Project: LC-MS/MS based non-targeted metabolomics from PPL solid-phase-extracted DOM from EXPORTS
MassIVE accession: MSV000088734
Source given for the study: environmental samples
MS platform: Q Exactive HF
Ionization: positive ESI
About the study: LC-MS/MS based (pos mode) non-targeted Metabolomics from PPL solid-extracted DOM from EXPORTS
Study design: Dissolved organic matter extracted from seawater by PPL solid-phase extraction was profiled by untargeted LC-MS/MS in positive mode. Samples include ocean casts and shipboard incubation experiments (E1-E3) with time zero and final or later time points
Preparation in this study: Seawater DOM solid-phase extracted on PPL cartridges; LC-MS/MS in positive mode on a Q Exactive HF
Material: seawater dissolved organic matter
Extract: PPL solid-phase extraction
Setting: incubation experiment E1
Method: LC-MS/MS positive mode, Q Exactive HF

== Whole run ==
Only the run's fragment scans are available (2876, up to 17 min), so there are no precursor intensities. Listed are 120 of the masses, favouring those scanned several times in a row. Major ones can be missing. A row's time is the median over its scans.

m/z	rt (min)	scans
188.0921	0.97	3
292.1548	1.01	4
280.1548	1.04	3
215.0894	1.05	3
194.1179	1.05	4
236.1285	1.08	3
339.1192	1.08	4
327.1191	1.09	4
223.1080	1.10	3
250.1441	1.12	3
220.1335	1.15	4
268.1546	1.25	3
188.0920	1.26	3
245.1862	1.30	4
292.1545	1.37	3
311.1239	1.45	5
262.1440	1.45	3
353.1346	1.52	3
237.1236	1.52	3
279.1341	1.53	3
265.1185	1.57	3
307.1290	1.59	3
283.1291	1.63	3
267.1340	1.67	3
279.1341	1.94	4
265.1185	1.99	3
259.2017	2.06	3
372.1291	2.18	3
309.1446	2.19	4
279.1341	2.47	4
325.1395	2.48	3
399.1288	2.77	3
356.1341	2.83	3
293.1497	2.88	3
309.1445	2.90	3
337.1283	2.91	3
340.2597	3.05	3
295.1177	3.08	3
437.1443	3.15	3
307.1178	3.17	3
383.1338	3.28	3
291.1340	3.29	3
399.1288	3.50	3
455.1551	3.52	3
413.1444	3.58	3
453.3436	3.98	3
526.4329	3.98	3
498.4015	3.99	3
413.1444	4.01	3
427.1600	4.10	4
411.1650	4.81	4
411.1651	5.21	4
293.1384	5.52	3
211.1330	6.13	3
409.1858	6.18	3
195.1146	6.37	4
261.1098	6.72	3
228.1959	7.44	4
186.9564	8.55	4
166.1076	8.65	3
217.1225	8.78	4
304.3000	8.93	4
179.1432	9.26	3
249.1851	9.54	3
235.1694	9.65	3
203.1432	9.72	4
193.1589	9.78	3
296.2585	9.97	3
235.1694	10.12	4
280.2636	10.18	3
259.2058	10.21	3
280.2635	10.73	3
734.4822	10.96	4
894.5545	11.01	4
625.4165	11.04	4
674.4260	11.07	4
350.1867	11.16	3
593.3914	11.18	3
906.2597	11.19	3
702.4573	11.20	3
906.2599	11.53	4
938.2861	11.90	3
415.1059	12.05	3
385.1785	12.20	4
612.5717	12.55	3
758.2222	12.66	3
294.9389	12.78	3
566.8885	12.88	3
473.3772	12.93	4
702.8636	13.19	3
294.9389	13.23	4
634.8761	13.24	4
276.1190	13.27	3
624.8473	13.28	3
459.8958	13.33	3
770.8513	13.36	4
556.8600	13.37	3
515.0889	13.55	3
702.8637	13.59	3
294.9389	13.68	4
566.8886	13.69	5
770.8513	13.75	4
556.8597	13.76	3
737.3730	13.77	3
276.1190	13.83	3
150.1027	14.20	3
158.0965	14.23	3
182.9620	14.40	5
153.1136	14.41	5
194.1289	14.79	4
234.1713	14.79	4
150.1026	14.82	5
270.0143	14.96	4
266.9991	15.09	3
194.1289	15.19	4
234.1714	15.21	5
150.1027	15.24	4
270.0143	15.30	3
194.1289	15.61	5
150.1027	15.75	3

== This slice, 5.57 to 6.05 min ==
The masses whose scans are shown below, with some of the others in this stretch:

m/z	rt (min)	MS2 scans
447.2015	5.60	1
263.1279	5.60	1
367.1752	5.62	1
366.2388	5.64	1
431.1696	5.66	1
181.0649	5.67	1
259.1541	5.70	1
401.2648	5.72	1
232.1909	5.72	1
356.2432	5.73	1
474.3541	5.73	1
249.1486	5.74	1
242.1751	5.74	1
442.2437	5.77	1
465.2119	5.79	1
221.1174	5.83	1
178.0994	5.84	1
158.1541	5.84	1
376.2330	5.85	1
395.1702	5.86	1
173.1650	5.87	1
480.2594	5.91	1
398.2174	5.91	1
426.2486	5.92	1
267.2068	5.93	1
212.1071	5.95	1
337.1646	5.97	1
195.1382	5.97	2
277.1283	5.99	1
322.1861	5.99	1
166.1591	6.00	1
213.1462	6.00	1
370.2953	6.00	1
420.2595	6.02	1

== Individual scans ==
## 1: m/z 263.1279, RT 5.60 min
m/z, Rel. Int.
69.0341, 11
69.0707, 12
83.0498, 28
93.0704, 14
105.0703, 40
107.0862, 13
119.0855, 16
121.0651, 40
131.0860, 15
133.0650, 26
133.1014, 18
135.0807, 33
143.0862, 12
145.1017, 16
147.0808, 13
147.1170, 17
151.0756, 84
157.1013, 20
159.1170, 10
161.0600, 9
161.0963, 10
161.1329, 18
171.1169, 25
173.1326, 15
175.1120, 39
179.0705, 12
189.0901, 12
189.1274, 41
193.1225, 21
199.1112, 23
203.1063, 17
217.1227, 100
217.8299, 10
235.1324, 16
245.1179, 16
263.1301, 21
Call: Composition C15H19O4+; not identified further.
Fragment ions: 263.1301 C15H19O4+ precursor; 245.1179 C15H17O3+ (loss of H2O); 217.1227 C14H17O2+ (loss of CH2O2); 193.1225 C12H17O2+ (loss of C3H2O2); 189.1274 C13H17O+ (loss of C2H2O3); 179.0705 C10H11O3+ (loss of C5H8O); 175.1120 C12H15O+ (loss of C3H4O3); 173.1326 C13H17+ (loss of C2H2O4); 171.1169 C13H15+ (loss of C2H4O4); 161.1329 C12H17+ (loss of C3H2O4); 161.0963 C11H13O+ (loss of C4H6O3); 161.0600 C10H9O2+ (loss of C5H10O2); 159.1170 C12H15+ (loss of C3H4O4); 157.1013 C12H13+ (loss of C3H6O4); 151.0756 C9H11O2+ (loss of C6H8O2); 147.1170 C11H15+ (loss of C4H4O4); 147.0808 C10H11O+ (loss of C5H8O3); 145.1017 C11H13+ (loss of C4H6O4); 143.0862 C11H11+ (loss of C4H8O4); 135.0807 C9H11O+ (loss of C6H8O3); 133.1014 C10H13+ (loss of C5H6O4); 133.0650 C9H9O+ (loss of C6H10O3); 131.0860 C10H11+ (loss of C5H8O4); 121.0651 C8H9O+ (loss of C7H10O3); 119.0855 C9H11+ (loss of C6H8O4); 107.0862 C8H11+ (loss of C7H8O4); 105.0703 C8H9+ (loss of C7H10O4); 93.0704 C7H9+ (loss of C8H10O4); 83.0498 C5H7O+ (loss of C10H12O3); 69.0707 C5H9+ (loss of C10H10O4); 69.0341 C4H5O+ (loss of C11H14O3)

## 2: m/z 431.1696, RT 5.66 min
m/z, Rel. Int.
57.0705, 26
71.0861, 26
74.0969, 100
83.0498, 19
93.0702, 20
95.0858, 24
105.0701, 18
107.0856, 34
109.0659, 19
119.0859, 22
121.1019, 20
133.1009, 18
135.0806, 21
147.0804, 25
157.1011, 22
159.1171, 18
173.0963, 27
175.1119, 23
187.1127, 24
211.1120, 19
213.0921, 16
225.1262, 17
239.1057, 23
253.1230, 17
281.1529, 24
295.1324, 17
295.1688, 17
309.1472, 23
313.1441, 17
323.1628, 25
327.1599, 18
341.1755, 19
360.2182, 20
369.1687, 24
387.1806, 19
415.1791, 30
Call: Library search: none. No confident formula. Precursor loses CO2 to 387.1806. Small ions: 173.0963 C12H13O+, 159.1171 C12H15+, 135.0806 C9H11O+, 121.1019 C9H13+, 119.0859 C9H11+, 107.0856 C8H11+, 105.0701 C8H9+, 95.0858 C7H11+, 93.0702 C7H9+, 83.0498 C5H7O+, 74.0969 C4H12N+, 71.0861 C5H11+, 57.0705 C4H9+.

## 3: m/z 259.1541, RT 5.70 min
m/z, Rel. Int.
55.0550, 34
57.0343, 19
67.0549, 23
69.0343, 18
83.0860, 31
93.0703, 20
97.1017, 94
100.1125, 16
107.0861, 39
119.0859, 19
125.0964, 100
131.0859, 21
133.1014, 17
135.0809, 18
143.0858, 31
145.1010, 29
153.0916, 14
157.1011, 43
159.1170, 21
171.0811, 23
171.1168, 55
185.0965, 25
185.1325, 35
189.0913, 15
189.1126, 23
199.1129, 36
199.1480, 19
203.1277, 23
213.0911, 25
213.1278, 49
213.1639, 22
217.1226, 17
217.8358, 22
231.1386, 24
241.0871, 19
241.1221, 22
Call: Ion formula probably C13H23O5+. The call may need more than this one scan.
Candidates for C13H22O5 [M+H]+, with the chance of each: 0.10 dibutyl 3-oxopentanedioate, CCCCOC(=O)CC(=O)CC(=O)OCCCC; 0.09 dibutyl 2-acetylpropanedioate, CCCCOC(=O)C(C(C)=O)C(=O)OCCCC; 0.81 not listed
Fragment ions: 203.1277 C10H19O4+ (loss of C3H4O); 189.1126 C9H17O4+ (loss of C4H6O); 189.0913 C12H13O2+; 171.0811 C12H11O+; 159.1170 C12H15+; 157.1011 C12H13+; 153.0916 C9H13O2+ (loss of C4H10O3); 145.1010 C11H13+; 143.0858 C11H11+; 135.0809 C9H11O+; 133.1014 C10H13+; 131.0859 C10H11+; 125.0964 C8H13O+ (loss of C5H10O4); 119.0859 C9H11+; 107.0861 C8H11+ (loss of C5H12O5); 97.1017 C7H13+ (loss of C6H10O5); 93.0703 C7H9+ (loss of C6H14O5); 83.0860 C6H11+ (loss of C7H12O5); 69.0343 C4H5O+ (loss of C9H18O4); 67.0549 C5H7+ (loss of C8H16O5); 57.0343 C3H5O+; 55.0550 C4H7+

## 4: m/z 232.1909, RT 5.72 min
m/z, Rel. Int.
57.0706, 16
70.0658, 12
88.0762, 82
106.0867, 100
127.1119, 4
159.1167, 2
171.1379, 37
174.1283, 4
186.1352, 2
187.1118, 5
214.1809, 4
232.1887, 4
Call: Likely N,N-bis(2-hydroxyethyl)octanamide, CCCCCCCC(=O)N(CCO)CCO (C12H25NO3, [M+H]+). Likely class: Fatty Acyls.
Candidates for C12H25NO3 [M+H]+, with the chance of each: 0.77 N,N-bis(2-hydroxyethyl)octanamide, CCCCCCCC(=O)N(CCO)CCO; 0.23 not listed
Fragment ions: 171.1379 C10H19O2+ (loss of C2H7NO); 127.1119 C8H15O+ from *C(=O)CCCCCCC; 106.0867 C4H12NO2+ from *N(CCO)CCO; 88.0762 C4H10NO+ (loss of C8H16O2); 70.0658 C4H8N+ (loss of C8H18O3); 57.0706 C4H9+ from *CCCC

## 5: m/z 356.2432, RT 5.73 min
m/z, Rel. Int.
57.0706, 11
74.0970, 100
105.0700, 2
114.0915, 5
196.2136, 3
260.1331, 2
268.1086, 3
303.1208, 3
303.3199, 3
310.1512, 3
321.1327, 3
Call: Ion formula probably C19H34NO5+.
Fragment ions: 114.0915 C6H12NO+; 74.0970 C4H12N+; 57.0706 C4H9+

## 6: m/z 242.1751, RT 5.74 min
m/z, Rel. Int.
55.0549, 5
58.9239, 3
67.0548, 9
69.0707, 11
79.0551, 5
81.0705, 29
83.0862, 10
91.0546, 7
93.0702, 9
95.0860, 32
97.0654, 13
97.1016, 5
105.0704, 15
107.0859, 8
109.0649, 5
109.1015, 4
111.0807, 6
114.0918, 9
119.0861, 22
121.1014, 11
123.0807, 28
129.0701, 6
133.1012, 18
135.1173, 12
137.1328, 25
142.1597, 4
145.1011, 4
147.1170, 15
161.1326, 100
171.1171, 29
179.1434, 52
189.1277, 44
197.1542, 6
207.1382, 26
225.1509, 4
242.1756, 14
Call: Composition C13H24NO3+; not identified further.
Fragment ions: 242.1756 C13H24NO3+ precursor; 207.1382 C13H19O2+ (loss of H2O + NH3); 197.1542 C12H21O2+ (loss of CH3NO); 189.1277 C13H17O+ (loss of 2 H2O + NH3); 179.1434 C12H19O+ (loss of CH5NO2); 171.1171 C13H15+; 161.1326 C12H17+; 147.1170 C11H15+; 145.1011 C11H13+; 142.1597 C9H20N+ (loss of C4H4O3); 137.1328 C10H17+ (loss of C3H7NO3); 135.1173 C10H15+ (loss of C3H9NO3); 133.1012 C10H13+; 129.0701 C10H9+; 123.0807 C8H11O+ (loss of C5H13NO2); 121.1014 C9H13+ (loss of C4H11NO3); 119.0861 C9H11+; 114.0918 C6H12NO+ (loss of C7H12O2); 111.0807 C7H11O+ (loss of C6H13NO2); 109.1015 C8H13+ (loss of C5H11NO3); 109.0649 C7H9O+ (loss of C6H15NO2); 107.0859 C8H11+ (loss of C5H13NO3); 105.0704 C8H9+; 97.1016 C7H13+ (loss of C6H11NO3); 97.0654 C6H9O+ (loss of C7H15NO2); 95.0860 C7H11+ (loss of C6H13NO3); 93.0702 C7H9+ (loss of C6H15NO3); 91.0546 C7H7+; 83.0862 C6H11+ (loss of C7H13NO3); 81.0705 C6H9+ (loss of C7H15NO3); 79.0551 C6H7+ (loss of C7H17NO3); 69.0707 C5H9+ (loss of C8H15NO3); 67.0548 C5H7+ (loss of C8H17NO3); 55.0549 C4H7+ (loss of C9H17NO3)

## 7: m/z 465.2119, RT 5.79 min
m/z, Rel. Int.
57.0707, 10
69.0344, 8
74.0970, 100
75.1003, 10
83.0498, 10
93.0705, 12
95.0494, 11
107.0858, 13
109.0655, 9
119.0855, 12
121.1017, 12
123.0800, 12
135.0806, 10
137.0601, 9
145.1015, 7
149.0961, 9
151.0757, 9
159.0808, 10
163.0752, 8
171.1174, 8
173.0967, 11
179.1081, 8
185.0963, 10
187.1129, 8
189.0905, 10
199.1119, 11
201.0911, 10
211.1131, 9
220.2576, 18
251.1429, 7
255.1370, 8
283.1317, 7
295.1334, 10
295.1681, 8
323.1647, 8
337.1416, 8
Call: Ion formula probably C24H33O9+.

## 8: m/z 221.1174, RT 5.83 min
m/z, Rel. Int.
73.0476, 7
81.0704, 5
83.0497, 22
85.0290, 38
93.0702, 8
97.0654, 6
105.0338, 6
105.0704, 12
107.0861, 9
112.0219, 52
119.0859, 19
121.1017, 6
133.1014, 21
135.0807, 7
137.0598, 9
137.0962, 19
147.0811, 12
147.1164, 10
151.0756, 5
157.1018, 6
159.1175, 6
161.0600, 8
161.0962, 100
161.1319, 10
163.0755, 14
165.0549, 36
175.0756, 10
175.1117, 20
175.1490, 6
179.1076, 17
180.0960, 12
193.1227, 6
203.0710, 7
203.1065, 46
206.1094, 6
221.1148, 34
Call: Composition C13H17O3+; not identified further.
Fragment ions: 203.1065 C13H15O2+ (loss of H2O); 193.1227 C12H17O2+ (loss of CO); 179.1076 C11H15O2+ (loss of C2H2O); 175.1117 C12H15O+ (loss of CH2O2); 175.0756 C11H11O2+ (loss of C2H6O); 165.0549 C9H9O3+ (loss of C4H8); 163.0755 C10H11O2+ (loss of C3H6O); 161.0962 C11H13O+ (loss of C2H4O2); 161.0600 C10H9O2+ (loss of C3H8O); 159.1175 C12H15+ (loss of CH2O3); 157.1018 C12H13+ (loss of CH2O2 + H2O); 151.0756 C9H11O2+ (loss of C4H6O); 147.1164 C11H15+ (loss of C2H2O3); 147.0811 C10H11O+ (loss of C3H6O2); 137.0962 C9H13O+ (loss of C4H4O2); 137.0598 C8H9O2+ (loss of C5H8O); 135.0807 C9H11O+ (loss of C4H6O2); 133.1014 C10H13+ (loss of C3H4O3); 121.1017 C9H13+ (loss of C4H4O3); 119.0859 C9H11+ (loss of C4H6O3); 107.0861 C8H11+ (loss of C5H6O3); 105.0704 C8H9+ (loss of C5H8O3); 105.0338 C7H5O+ (loss of C6H12O2); 97.0654 C6H9O+ (loss of C7H8O2); 93.0702 C7H9+ (loss of C6H8O3); 85.0290 C4H5O2+ (loss of C9H12O); 83.0497 C5H7O+ (loss of C8H10O2); 81.0704 C6H9+ (loss of C7H8O3)

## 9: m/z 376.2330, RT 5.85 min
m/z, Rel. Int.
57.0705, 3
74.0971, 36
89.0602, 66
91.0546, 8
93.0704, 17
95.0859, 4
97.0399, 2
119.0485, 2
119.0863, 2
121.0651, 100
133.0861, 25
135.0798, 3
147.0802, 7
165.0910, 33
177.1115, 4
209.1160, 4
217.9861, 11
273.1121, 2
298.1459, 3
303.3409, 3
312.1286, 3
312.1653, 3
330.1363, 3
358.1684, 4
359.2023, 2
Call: Composition C18H34NO7+; not identified further. Likely class: Phenol ethers.
Fragment ions: 165.0910 C10H13O2+; 147.0802 C10H11O+; 133.0861 C6H13O3+; 121.0651 C8H9O+; 95.0859 C7H11+; 93.0704 C7H9+; 91.0546 C7H7+; 89.0602 C4H9O2+

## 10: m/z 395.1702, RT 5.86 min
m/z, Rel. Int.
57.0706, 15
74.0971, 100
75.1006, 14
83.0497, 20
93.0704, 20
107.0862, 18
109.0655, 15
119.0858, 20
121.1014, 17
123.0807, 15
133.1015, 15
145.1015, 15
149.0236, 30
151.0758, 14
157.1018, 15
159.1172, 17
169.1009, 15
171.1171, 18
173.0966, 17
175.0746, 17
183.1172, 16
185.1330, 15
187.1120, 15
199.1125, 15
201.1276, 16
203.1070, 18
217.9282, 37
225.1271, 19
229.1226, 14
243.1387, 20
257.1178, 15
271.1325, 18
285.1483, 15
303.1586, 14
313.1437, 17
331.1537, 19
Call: Likely formula C20H26O8 ([M+H]+, ion C20H27O8+).
Fragment ions: 313.1437 C19H21O4+; 257.1178 C16H17O3+ (loss of C4H10O5); 243.1387 C16H19O2+ (loss of C4H8O6); 229.1226 C15H17O2+ (loss of C5H10O6); 203.1070 C13H15O2+ (loss of C7H12O6); 201.1276 C14H17O+ (loss of C6H10O7); 199.1125 C14H15O+ (loss of C6H12O7); 187.1120 C13H15O+; 185.1330 C14H17+; 183.1172 C14H15+; 173.0966 C12H13O+; 171.1171 C13H15+; 169.1009 C13H13+; 159.1172 C12H15+; 157.1018 C12H13+; 151.0758 C9H11O2+; 149.0236 C8H5O3+; 145.1015 C11H13+; 133.1015 C10H13+; 123.0807 C8H11O+; 121.1014 C9H13+; 119.0858 C9H11+; 109.0655 C7H9O+; 107.0862 C8H11+; 93.0704 C7H9+; 83.0497 C5H7O+; 57.0706 C4H9+

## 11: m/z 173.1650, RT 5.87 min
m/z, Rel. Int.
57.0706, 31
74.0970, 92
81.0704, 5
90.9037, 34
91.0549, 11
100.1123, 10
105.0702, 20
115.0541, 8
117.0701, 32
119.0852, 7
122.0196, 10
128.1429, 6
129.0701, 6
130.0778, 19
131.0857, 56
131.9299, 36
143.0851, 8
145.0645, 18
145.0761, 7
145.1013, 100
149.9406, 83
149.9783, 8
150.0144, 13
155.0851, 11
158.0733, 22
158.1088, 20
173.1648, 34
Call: Ion formula probably C9H21N2O+. Another ion of the same compound would help confirm this. Some main peaks are unassigned, so the spectrum may be mixed.

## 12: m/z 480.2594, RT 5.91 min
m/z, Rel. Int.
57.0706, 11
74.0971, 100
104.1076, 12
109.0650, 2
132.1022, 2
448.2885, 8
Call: Ion formula probably C25H38NO8+.
Fragment ions: 104.1076 C5H14NO+; 74.0971 C4H12N+; 57.0706 C4H9+

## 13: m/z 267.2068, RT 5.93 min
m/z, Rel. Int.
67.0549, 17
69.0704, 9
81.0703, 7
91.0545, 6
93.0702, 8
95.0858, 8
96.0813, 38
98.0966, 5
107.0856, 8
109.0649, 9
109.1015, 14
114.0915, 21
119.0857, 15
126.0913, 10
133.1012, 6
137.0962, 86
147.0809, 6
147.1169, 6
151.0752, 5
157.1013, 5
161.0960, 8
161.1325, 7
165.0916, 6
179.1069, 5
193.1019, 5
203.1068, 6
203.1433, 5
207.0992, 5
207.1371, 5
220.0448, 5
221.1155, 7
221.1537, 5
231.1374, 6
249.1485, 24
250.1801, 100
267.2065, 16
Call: Composition C15H27N2O2+; not identified further.
Fragment ions: 267.2065 C15H27N2O2+ precursor; 221.1537 C14H21O2+ (loss of CH6N2); 203.1433 C14H19O+; 179.1069 C11H15O2+ (loss of C4H12N2); 165.0916 C10H13O2+ (loss of C5H14N2); 161.1325 C12H17+ (loss of C3H10N2O2); 157.1013 C12H13+; 151.0752 C9H11O2+ (loss of C6H16N2); 147.1169 C11H15+ (loss of C4H12N2O2); 137.0962 C9H13O+ (loss of C6H14N2O); 133.1012 C10H13+ (loss of C5H14N2O2); 126.0913 C7H12NO+ (loss of C8H15NO); 119.0857 C9H11+ (loss of C6H16N2O2); 114.0915 C6H12NO+ (loss of C9H15NO); 109.1015 C8H13+ (loss of C7H14N2O2); 109.0649 C7H9O+ (loss of C8H18N2O); 107.0856 C8H11+ (loss of C7H16N2O2); 98.0966 C6H12N+ (loss of C9H15NO2); 96.0813 C6H10N+ (loss of C9H17NO2); 95.0858 C7H11+ (loss of C8H16N2O2); 93.0702 C7H9+ (loss of C8H18N2O2); 91.0545 C7H7+ (loss of C8H20N2O2); 81.0703 C6H9+ (loss of C9H18N2O2); 69.0704 C5H9+ (loss of C10H18N2O2); 67.0549 C5H7+

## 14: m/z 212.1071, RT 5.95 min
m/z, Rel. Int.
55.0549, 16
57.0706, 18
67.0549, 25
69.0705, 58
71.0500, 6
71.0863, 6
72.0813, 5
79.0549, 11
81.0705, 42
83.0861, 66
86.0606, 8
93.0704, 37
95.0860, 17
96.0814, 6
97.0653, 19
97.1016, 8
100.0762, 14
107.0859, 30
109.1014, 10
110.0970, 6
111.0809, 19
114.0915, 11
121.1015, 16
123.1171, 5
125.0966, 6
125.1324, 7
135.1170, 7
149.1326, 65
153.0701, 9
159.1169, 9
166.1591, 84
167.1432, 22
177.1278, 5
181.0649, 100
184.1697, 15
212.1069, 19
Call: Composition C14H14NO+; not identified further.
Fragment ions: 212.1069 C14H14NO+ precursor; 181.0649 C13H9O+ (loss of CH5N); 153.0701 C12H9+ (loss of C2H5NO); 107.0859 C8H11+ (loss of C6H3NO); 97.0653 C6H9O+ (loss of C8H5N); 96.0814 C6H10N+ (loss of C8H4O); 93.0704 C7H9+ (loss of C7H5NO); 86.0606 C4H8NO+ (loss of C10H6); 81.0705 C6H9+ (loss of C8H5NO); 79.0549 C6H7+ (loss of C8H7NO); 71.0500 C4H7O+ (loss of C10H7N); 69.0705 C5H9+ (loss of C9H5NO); 67.0549 C5H7+ (loss of C9H7NO); 57.0706 C4H9+ (loss of C10H5NO); 55.0549 C4H7+ (loss of C10H7NO)

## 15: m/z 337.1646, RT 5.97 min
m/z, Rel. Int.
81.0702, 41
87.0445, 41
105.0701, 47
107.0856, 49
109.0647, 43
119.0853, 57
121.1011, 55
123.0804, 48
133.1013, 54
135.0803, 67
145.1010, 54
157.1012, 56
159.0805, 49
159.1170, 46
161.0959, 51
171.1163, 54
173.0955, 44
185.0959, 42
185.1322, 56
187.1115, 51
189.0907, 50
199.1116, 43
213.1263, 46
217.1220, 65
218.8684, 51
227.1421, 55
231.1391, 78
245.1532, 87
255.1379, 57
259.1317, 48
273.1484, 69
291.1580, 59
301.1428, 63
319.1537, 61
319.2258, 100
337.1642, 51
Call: Composition C18H25O6+; not identified further.
Fragment ions: 337.1642 C18H25O6+ precursor; 255.1379 C17H19O2+; 231.1391 C15H19O2+ (loss of C3H6O4); 199.1116 C14H15O+ (loss of C4H10O5); 187.1115 C13H15O+ (loss of C5H10O5); 185.1322 C14H17+ (loss of C4H8O6); 185.0959 C13H13O+ (loss of C5H12O5); 161.0959 C11H13O+ (loss of C7H12O5); 159.1170 C12H15+ (loss of C6H10O6); 159.0805 C11H11O+ (loss of C7H14O5); 157.1012 C12H13+ (loss of C6H12O6); 145.1010 C11H13+ (loss of C7H12O6); 135.0803 C9H11O+; 133.1013 C10H13+; 123.0804 C8H11O+; 121.1011 C9H13+; 119.0853 C9H11+; 109.0647 C7H9O+; 107.0856 C8H11+; 105.0701 C8H9+; 87.0445 C4H7O2+; 81.0702 C6H9+

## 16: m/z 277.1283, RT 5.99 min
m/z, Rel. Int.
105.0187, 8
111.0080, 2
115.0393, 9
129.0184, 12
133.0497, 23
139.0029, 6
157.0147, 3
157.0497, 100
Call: Putatively Triethyl citrate (C12H20O7, [M+H]+): CCOC(=O)CC(O)(CC(=O)OCC)C(=O)OCC Regioisomers cannot be ruled out by MS2.
Fragment ions: 157.0497 C7H9O4+ (loss of C5H12O3); 133.0497 C5H9O4+ (loss of C7H12O3); 129.0184 C5H5O4+ (loss of C7H16O3); 115.0393 C5H7O3+ (loss of C7H14O4); 111.0080 C5H3O3+; 105.0187 C3H5O4+ (loss of C9H16O3)

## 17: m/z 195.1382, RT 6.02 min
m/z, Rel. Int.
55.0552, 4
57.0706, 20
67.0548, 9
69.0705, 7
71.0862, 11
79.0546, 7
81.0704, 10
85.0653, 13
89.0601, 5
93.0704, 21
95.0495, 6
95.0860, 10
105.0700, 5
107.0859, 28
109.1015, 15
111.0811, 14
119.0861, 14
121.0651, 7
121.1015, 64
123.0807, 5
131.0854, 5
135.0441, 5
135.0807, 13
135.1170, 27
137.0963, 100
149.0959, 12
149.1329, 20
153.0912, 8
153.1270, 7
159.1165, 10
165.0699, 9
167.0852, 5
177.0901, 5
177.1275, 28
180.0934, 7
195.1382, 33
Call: Composition C12H19O2+; not identified further.
Fragment ions: 195.1382 C12H19O2+ precursor; 177.1275 C12H17O+ (loss of H2O); 159.1165 C12H15+ (loss of 2 H2O); 153.1270 C10H17O+ (loss of C2H2O); 153.0912 C9H13O2+ (loss of C3H6); 149.1329 C11H17+ (loss of CH2O2); 149.0959 C10H13O+ (loss of C2H6O); 137.0963 C9H13O+ (loss of C3H6O); 135.1170 C10H15+ (loss of C2H4O2); 135.0807 C9H11O+ (loss of C3H8O); 131.0854 C10H11+; 123.0807 C8H11O+ (loss of C4H8O); 121.1015 C9H13+ (loss of C3H6O2); 121.0651 C8H9O+ (loss of C4H10O); 119.0861 C9H11+ (loss of C3H8O2); 111.0811 C7H11O+ (loss of C5H8O); 109.1015 C8H13+ (loss of C4H6O2); 107.0859 C8H11+ (loss of C4H8O2); 105.0700 C8H9+ (loss of C4H10O2); 95.0860 C7H11+ (loss of C5H8O2); 95.0495 C6H7O+ (loss of C6H12O); 93.0704 C7H9+ (loss of C5H10O2); 85.0653 C5H9O+ (loss of C7H10O); 81.0704 C6H9+ (loss of C6H10O2); 79.0546 C6H7+ (loss of C6H12O2); 71.0862 C5H11+ (loss of C7H8O2); 69.0705 C5H9+ (loss of C7H10O2); 67.0548 C5H7+ (loss of C7H12O2); 57.0706 C4H9+ (loss of C8H10O2); 55.0552 C4H7+ (loss of C8H12O2)

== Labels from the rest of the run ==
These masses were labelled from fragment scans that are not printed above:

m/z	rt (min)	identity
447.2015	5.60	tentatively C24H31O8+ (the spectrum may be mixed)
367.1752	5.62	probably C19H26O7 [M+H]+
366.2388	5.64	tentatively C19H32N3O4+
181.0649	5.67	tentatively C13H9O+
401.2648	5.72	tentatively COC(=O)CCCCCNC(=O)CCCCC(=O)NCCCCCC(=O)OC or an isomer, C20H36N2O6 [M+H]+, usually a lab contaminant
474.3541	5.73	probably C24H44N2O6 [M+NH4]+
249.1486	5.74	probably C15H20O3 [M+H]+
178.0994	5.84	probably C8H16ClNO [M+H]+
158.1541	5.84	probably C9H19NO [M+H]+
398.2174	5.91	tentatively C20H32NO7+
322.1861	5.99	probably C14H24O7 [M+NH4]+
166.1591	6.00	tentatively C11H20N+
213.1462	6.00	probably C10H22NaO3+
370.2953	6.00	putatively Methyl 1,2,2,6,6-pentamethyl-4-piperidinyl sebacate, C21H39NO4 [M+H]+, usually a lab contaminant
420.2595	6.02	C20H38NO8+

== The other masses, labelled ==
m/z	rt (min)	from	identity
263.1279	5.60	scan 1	C15H19O4+
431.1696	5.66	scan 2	unassigned
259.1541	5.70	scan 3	tentatively C13H23O5+
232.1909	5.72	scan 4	likely N,N-bis(2-hydroxyethyl)octanamide, C12H25NO3 [M+H]+, usually a lab contaminant
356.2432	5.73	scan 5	tentatively C19H34NO5+
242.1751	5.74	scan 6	C13H24NO3+
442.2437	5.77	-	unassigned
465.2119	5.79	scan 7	tentatively C24H33O9+
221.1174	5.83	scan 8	C13H17O3+
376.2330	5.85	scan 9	C18H34NO7+
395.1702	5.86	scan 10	probably C20H26O8 [M+H]+
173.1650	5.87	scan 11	tentatively C9H21N2O+ (the spectrum may be mixed)
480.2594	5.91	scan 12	tentatively C25H38NO8+
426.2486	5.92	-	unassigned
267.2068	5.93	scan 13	C15H27N2O2+
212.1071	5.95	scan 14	C14H14NO+
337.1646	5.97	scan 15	C18H25O6+
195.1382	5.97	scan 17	C12H19O2+
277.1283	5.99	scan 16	putatively Triethyl citrate, C12H20O7 [M+H]+, usually a lab contaminant